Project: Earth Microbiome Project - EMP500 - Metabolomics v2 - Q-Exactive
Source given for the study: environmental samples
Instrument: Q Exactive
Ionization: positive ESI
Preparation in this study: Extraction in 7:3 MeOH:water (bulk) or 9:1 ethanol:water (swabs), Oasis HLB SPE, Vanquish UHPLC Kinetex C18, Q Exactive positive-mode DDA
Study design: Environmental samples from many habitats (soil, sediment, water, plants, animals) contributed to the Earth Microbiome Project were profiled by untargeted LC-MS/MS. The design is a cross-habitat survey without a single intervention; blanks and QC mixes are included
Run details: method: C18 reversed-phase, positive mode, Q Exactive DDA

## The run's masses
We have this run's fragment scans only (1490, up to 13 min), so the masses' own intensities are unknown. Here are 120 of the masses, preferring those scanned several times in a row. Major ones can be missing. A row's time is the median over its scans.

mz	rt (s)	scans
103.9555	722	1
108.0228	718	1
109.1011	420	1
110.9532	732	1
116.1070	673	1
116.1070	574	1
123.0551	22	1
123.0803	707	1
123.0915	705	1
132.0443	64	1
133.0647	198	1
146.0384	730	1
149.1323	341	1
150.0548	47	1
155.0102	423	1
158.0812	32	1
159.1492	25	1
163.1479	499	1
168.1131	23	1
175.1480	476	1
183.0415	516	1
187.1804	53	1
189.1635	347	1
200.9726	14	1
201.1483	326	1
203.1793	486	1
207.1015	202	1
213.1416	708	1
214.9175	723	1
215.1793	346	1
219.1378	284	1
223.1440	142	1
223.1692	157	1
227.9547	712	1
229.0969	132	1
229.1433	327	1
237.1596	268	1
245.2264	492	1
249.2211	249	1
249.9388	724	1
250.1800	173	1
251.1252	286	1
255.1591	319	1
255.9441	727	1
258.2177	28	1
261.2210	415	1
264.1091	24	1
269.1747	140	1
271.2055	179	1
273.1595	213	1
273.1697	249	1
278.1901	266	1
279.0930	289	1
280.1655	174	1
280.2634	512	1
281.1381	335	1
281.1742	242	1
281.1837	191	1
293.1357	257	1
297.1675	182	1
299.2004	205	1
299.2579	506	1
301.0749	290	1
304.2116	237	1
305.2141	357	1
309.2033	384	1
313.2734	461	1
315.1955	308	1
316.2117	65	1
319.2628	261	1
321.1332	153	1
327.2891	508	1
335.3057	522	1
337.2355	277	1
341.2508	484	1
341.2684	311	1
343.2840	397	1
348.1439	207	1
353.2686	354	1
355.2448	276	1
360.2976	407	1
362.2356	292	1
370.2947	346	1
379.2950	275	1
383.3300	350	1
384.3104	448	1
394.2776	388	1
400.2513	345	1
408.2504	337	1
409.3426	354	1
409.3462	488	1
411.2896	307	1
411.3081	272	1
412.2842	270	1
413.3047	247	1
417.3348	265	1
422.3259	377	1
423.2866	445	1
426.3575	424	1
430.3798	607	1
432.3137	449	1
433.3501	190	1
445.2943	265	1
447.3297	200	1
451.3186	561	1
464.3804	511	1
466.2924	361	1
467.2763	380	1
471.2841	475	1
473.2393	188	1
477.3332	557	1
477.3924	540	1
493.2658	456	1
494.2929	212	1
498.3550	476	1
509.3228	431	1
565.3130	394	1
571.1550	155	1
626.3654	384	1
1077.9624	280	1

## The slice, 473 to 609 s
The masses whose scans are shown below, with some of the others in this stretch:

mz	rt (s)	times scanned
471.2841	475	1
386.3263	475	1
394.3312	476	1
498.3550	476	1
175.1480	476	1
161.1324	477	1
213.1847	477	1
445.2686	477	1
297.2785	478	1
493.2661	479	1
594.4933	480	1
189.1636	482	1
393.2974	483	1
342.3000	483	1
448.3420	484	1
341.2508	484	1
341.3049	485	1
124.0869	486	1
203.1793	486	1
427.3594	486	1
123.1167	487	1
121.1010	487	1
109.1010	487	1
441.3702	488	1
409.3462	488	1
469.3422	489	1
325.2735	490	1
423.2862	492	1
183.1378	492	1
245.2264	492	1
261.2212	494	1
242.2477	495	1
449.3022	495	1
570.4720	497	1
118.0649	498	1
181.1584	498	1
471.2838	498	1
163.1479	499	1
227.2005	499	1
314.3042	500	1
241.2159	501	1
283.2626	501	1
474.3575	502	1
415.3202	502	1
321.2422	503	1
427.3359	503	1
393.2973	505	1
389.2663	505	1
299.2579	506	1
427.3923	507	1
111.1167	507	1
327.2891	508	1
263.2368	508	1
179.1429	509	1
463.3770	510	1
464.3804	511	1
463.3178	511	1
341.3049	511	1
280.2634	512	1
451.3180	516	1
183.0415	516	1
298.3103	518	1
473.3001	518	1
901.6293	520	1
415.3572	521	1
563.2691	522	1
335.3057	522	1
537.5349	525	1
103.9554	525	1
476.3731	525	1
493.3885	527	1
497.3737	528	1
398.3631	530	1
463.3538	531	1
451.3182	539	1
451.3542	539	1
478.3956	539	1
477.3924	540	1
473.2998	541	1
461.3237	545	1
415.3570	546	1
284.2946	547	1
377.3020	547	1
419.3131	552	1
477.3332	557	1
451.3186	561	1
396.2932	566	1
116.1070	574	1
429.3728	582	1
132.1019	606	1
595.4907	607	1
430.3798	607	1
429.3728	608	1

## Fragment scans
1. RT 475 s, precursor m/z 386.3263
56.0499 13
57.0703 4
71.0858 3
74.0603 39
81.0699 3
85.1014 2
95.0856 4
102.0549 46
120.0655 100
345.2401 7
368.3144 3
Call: The ion is C22H44NO4+. Class: Carboxylic acids and derivatives.

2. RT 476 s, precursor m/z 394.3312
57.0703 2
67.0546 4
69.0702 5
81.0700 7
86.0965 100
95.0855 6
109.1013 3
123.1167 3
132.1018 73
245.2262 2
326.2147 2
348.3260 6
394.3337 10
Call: C24H43NO3, seen as [M+H]+: FA 18:2 amide of leucine. The chain is known only by its carbons and double bonds.

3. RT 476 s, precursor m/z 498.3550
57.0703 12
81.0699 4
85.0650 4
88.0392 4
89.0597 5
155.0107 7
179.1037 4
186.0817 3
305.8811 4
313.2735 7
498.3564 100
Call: Small ions: 89.0597 C4H9O2+, 88.0392 C3H6NO2+, 85.0650 C5H9O+, 81.0699 C6H9+, 57.0703 C4H9+. Often a marker: 89.0597 (polyethylene glycol unit); isomers are possible. Tentative formulas, best first: C24H53NO7P+ 0.47. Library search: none.

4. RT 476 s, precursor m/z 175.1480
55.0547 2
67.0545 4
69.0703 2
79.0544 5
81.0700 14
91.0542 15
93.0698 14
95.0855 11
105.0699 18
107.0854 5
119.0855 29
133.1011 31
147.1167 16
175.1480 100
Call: The ion is C13H19+.

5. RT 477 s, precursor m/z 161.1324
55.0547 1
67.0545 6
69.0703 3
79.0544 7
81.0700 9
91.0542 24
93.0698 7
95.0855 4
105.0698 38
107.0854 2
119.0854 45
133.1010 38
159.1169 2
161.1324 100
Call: The ion is C12H17+.

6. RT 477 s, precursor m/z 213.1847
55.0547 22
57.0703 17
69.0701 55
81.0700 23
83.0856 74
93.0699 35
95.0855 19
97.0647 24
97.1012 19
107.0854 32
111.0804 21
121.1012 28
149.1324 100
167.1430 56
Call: The ion is C13H25O2+.

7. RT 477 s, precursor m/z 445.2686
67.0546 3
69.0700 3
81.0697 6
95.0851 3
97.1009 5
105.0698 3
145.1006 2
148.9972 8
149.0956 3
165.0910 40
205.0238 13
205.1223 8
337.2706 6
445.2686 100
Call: Ion C21H43NaO6P+, likely [M+Na]+ of C21H43O6P; structure open. This scan alone may not settle the call.
Candidates for C21H43O6P [M+Na]+, with the chance of each: CCCCCCCCCCCCCCCC1OCC(COP(=O)(O)OCC)O1 (in silico), p=0.10 | CCCCCCCCCCCCCCCC1OCC(COP(=O)(OC)OC)O1, p=0.08 | CCCCCCCCCCCCCCC=COCC(O)COP(=O)(O)OCC (in silico), p=0.03 | something else, p=0.79

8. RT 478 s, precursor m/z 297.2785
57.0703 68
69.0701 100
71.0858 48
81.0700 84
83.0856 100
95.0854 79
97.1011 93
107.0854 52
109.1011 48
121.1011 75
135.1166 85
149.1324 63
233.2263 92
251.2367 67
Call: Precursor loses C2H6O to 251.2367. A weak lead: FA 18:1 methyl ester, C19H36O2, [M+H]+.

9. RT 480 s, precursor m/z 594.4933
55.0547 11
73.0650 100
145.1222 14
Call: Best ion formula, uncertain: C32H68NO8+.
Candidates for C32H64O8 [M+NH4]+, with the chance of each: 1,6,11,16,21,26,31,36-octaoxacyclotetracontane, C1CCOCCCCOCCCCOCCCCOCCCCOCCCCOCCCCOCCCCOC1, p=0.32 | something else, p=0.68

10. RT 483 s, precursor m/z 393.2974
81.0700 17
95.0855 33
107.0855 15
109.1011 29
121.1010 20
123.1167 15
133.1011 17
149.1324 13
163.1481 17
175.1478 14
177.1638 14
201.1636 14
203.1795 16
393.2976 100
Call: Best ion formula, uncertain: C22H42NaO4+. This ion alone may not settle the call.

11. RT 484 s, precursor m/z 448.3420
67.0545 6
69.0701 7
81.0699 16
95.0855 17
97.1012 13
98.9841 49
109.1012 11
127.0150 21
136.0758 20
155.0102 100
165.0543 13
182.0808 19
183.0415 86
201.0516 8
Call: The ion is C27H46NO4+. This scan alone may not settle the call. Much of the strong signal is not assigned to this ion.

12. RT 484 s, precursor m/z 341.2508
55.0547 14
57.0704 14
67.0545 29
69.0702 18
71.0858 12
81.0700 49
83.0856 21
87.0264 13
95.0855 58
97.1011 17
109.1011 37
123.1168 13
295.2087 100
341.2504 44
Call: Precursor loses C2H6O to 295.2087. Small ions: 109.1011 C8H13+, 95.0855 C7H11+, 83.0856 C6H11+, 81.0700 C6H9+, 67.0545 C5H7+. Tentative formulas, best first: C20H37O2S+ 0.33. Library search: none.

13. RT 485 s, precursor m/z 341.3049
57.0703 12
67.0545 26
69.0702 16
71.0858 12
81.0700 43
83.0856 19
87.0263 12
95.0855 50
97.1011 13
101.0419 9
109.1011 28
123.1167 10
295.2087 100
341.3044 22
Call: Best ion formula, uncertain: C21H41O3+.
Candidates for C21H42O4 [M+H-H2O]+, with the chance of each: 3-[(Z,2R)-2-hydroxyoctadec-4-enoxy]propane-1,2-diol, CCCCCCCCCCCCCC=CCC(O)COCC(O)CO, p=0.07 | something else, p=0.93

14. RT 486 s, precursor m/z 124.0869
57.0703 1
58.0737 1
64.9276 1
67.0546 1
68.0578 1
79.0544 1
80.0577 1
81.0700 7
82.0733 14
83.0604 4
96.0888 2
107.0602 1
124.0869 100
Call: The ion is C6H10N3+.

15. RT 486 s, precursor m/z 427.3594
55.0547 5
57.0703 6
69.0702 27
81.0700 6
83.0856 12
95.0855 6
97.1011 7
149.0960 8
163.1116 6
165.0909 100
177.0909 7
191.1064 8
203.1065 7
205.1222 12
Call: Small ions: 165.0909 C10H13O2+, 149.0960 C10H13O+, 97.1011 C7H13+, 83.0856 C6H11+, 69.0702 C5H9+. Tentative formulas, best first: C26H51O2S+ 0.12. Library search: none.

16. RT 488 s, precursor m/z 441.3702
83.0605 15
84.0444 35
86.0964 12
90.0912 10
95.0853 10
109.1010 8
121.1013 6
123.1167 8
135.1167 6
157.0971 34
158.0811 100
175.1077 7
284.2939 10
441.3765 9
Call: Small ions: 158.0811 C7H12NO3+, 157.0971 C7H13N2O2+, 86.0964 C5H12N+, 84.0444 C4H6NO+, 83.0605 C4H7N2+. Often a marker: 84.0444 (glutamate or glutamine fragment); isomers are possible. Formula: undetermined. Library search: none.

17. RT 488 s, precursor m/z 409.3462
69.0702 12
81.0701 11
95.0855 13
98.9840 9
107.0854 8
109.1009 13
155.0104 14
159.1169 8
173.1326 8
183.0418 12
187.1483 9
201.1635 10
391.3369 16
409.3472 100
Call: Best ion formula, uncertain: C29H45O+.

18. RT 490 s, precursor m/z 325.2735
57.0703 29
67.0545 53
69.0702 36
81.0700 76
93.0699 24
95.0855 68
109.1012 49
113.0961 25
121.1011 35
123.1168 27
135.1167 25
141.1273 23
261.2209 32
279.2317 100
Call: Precursor loses C2H6O to 279.2317. Ion C20H37O3+, likely [M+H]+ of C20H36O3; structure open.

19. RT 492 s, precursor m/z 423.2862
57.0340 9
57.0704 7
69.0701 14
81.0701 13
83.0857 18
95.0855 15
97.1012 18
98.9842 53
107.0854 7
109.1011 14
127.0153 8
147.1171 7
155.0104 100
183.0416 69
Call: Probably LPA O-18:1, C21H43O6P, as [M+H]+.

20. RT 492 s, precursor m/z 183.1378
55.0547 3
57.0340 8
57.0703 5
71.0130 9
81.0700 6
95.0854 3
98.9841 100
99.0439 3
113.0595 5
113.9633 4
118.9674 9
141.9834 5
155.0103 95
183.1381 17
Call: Best ion formula, uncertain: C11H19O2+. Much of the strong signal is not assigned to this ion.

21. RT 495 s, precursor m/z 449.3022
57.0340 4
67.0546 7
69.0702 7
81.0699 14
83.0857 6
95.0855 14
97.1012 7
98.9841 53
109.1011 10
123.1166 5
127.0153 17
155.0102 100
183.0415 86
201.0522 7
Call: A weak lead: LPA O-20:2, C23H45O6P, [M+H]+.

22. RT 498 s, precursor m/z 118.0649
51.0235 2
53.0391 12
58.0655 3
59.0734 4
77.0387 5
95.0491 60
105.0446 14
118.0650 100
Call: Best ion formula, uncertain: C8H8N+.

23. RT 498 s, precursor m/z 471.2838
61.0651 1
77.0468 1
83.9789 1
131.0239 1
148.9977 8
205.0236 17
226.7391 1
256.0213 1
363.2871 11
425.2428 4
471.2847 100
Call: Comes out with scan 21, and the two masses fit one molecule, C23H45O6P, as [M+H]+ there and [M+Na]+ here. That would make the ion C23H45NaO6P+.
Candidates for C23H45O6P [M+Na]+, with the chance of each: CCCCCCCCC=CCCCCCCCC1OCC(COP(=O)(OC)OC)O1, p=0.06 | CCCCCCCCC=CCCCCCCCC1OCC(COP(=O)(O)OCC)O1 (in silico), p=0.04 | something else, p=0.90

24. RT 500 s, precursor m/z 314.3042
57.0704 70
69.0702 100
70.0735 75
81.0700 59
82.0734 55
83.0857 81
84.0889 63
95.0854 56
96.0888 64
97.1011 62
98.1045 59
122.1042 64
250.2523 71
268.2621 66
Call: Precursor loses C2H6O to 268.2621. Best ion formula, uncertain: C19H40NO2+. This ion alone may not settle the call. Much of the strong signal is not assigned to this ion.

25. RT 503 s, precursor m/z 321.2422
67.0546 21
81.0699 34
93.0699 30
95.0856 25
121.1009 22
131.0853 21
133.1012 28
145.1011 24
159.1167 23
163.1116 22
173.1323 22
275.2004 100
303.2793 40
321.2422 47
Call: Precursor loses C2H6O to 275.2004. A weak lead: FA 18:4;O ethyl ester, C20H32O3, [M+H]+.

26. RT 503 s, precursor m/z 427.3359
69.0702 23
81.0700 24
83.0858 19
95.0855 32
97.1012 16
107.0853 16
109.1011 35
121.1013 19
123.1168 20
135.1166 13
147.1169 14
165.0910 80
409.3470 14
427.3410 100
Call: Small ions: 165.0910 C10H13O2+, 109.1011 C8H13+, 95.0855 C7H11+, 81.0700 C6H9+, 69.0702 C5H9+. Formula: undetermined. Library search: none.

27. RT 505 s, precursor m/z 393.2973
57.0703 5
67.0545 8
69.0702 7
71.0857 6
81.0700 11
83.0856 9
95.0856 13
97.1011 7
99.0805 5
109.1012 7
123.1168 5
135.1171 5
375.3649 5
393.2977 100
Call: Best ion formula, uncertain: C22H42NaO4+. This ion alone may not settle the call.

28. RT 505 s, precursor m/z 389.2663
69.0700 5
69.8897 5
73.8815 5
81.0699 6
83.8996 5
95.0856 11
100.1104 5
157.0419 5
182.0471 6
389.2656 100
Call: Best ion formula, uncertain: C22H38NaO4+. This scan alone may not settle the call.

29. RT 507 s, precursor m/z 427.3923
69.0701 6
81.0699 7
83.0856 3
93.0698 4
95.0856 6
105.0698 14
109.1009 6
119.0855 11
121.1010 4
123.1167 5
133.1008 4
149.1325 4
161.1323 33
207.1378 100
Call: Best ion formula, uncertain: C30H51O+. Much of the strong signal is not assigned to this ion.

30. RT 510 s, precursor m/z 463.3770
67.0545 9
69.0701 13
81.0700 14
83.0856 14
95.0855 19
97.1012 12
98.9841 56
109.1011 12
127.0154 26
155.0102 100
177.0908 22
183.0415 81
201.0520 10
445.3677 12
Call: Precursor loses H2O to 445.3677. The ion is C29H51O4+. This scan alone may not settle the call. Much of the strong signal is not assigned to this ion.

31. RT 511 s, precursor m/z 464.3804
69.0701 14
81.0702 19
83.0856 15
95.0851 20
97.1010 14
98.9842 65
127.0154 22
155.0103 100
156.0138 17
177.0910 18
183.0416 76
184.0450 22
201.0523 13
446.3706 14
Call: Precursor loses H2O to 446.3706. Small ions: 97.1010 C7H13+, 95.0851 C7H11+, 83.0856 C6H11+, 81.0702 C6H9+, 69.0701 C5H9+. Formula: undetermined. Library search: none.

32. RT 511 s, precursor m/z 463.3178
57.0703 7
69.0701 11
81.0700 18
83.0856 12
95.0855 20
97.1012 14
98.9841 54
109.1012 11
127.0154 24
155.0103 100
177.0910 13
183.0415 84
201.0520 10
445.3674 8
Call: Best ion formula, uncertain: C29H44NaO3+. This ion alone may not settle the call.

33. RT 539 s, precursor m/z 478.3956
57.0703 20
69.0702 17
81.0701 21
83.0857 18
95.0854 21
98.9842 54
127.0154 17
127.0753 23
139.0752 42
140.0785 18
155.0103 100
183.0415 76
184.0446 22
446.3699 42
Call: Precursor loses CH4O to 446.3699. Best ion formula, uncertain: C30H53O4+. The selected precursor is its M+1 isotope peak.

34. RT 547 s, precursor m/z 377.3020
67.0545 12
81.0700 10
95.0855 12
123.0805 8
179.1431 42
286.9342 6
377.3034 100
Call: Best ion formula, uncertain: C24H41O3+.

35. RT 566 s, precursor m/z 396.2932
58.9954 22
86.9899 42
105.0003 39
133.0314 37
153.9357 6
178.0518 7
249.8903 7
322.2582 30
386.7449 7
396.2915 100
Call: Tentative formulas, best first: C23H42NO2S+ 0.09. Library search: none.

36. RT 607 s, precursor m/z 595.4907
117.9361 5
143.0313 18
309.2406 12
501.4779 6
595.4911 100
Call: Best ion formula, uncertain: C34H68NaO6+.

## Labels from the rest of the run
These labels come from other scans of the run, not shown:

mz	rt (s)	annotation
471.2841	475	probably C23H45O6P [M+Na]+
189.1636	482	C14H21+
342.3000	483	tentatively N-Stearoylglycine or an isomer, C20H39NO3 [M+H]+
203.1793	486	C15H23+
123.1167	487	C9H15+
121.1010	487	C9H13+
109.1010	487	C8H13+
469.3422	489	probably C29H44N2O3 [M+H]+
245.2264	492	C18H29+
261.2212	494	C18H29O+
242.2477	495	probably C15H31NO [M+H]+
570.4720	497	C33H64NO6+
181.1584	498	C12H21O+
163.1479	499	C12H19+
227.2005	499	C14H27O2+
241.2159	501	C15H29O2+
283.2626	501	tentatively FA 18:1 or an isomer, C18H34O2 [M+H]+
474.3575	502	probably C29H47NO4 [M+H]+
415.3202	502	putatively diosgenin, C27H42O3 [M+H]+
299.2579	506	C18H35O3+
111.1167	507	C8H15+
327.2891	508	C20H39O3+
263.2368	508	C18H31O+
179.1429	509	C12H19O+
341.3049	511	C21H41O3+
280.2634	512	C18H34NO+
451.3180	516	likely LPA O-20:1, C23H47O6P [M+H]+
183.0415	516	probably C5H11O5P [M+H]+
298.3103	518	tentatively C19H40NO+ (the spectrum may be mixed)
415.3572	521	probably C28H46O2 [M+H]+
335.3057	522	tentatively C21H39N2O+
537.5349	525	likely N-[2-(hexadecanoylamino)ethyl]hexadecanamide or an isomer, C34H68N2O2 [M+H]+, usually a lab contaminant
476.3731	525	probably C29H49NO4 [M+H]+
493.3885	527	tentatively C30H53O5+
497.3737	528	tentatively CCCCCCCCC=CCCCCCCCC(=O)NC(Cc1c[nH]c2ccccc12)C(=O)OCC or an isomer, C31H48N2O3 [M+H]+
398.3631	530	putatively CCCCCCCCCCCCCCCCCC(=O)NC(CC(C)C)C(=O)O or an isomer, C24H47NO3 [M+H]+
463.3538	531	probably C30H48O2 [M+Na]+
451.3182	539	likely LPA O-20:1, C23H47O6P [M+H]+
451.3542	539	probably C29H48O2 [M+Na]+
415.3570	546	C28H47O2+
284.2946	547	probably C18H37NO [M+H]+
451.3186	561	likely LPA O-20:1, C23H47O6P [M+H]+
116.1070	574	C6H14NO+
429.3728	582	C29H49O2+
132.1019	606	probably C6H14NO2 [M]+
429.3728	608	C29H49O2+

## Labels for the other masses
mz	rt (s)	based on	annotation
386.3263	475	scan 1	C22H44NO4+
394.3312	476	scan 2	putatively FA 18:2 amide of leucine, C24H43NO3 [M+H]+
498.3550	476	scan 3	unassigned
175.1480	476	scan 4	C13H19+
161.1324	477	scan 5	C12H17+
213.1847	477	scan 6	C13H25O2+
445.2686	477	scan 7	probably C21H43O6P [M+Na]+
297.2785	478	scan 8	tentatively FA 18:1 methyl ester, C19H36O2 [M+H]+
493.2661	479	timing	probably [M+2Na-H]+ of the molecule that gives 471.2841 (C23H45O6P)
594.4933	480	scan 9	tentatively C32H68NO8+
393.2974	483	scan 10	tentatively C22H42NaO4+
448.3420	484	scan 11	probably C27H46NO4+ (the spectrum may be mixed)
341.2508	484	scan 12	unassigned
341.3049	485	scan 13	tentatively C21H41O3+
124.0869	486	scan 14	probably C6H10N3+
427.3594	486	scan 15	unassigned
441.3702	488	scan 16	unassigned
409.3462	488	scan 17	tentatively C29H45O+
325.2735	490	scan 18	probably C20H36O3 [M+H]+
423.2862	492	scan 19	likely LPA O-18:1, C21H43O6P [M+H]+
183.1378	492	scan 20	tentatively C11H19O2+ (the spectrum may be mixed)
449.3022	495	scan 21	tentatively LPA O-20:2, C23H45O6P [M+H]+
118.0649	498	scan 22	tentatively C8H8N+
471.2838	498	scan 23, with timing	probably [M+Na]+ of the molecule that gives 449.3022 (tentatively LPA O-20:2)
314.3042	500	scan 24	tentatively C19H40NO2+ (the spectrum may be mixed)
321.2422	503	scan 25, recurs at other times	tentatively FA 18:4;O ethyl ester, C20H32O3 [M+H]+ (perhaps background, or a peak's tail)
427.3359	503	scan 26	unassigned
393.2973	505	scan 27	tentatively C22H42NaO4+
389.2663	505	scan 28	tentatively C22H38NaO4+
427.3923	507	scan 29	tentatively C30H51O+ (the spectrum may be mixed)
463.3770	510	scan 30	probably C29H51O4+ (the spectrum may be mixed)
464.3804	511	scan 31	unassigned
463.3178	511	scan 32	tentatively C29H44NaO3+
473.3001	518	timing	probably [M+Na]+ of the molecule that gives 451.3180 (likely LPA O-20:1)
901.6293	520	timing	probably [2M+H]+ of the molecule that gives 451.3180 (likely LPA O-20:1)
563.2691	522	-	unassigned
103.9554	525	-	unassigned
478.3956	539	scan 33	perhaps an isotope peak of C30H53O4+
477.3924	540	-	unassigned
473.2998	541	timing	probably [M+Na]+ of the molecule that gives 451.3182 (likely LPA O-20:1)
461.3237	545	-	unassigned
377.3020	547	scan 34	tentatively C24H41O3+
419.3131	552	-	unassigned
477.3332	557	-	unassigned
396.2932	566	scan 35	unassigned
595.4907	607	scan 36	tentatively C34H68NaO6+
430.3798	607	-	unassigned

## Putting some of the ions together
- At 475 s, 2 masses probably come from one molecule, C23H45O6P: 471.2841 [M+Na]+ and 493.2661 [M+2Na-H]+.
- At 495 s, 2 masses probably come from one molecule, tentatively LPA O-20:2 (C23H45O6P): 449.3022 [M+H]+ and 471.2838 [M+Na]+.
- At 516 s, 3 masses probably come from one molecule, likely LPA O-20:1 (C23H47O6P): 451.3180 [M+H]+, 473.3001 [M+Na]+ and 901.6293 [2M+H]+.
- At 539 s, 2 masses probably come from one molecule, likely LPA O-20:1 (C23H47O6P): 451.3182 [M+H]+ and 473.2998 [M+Na]+.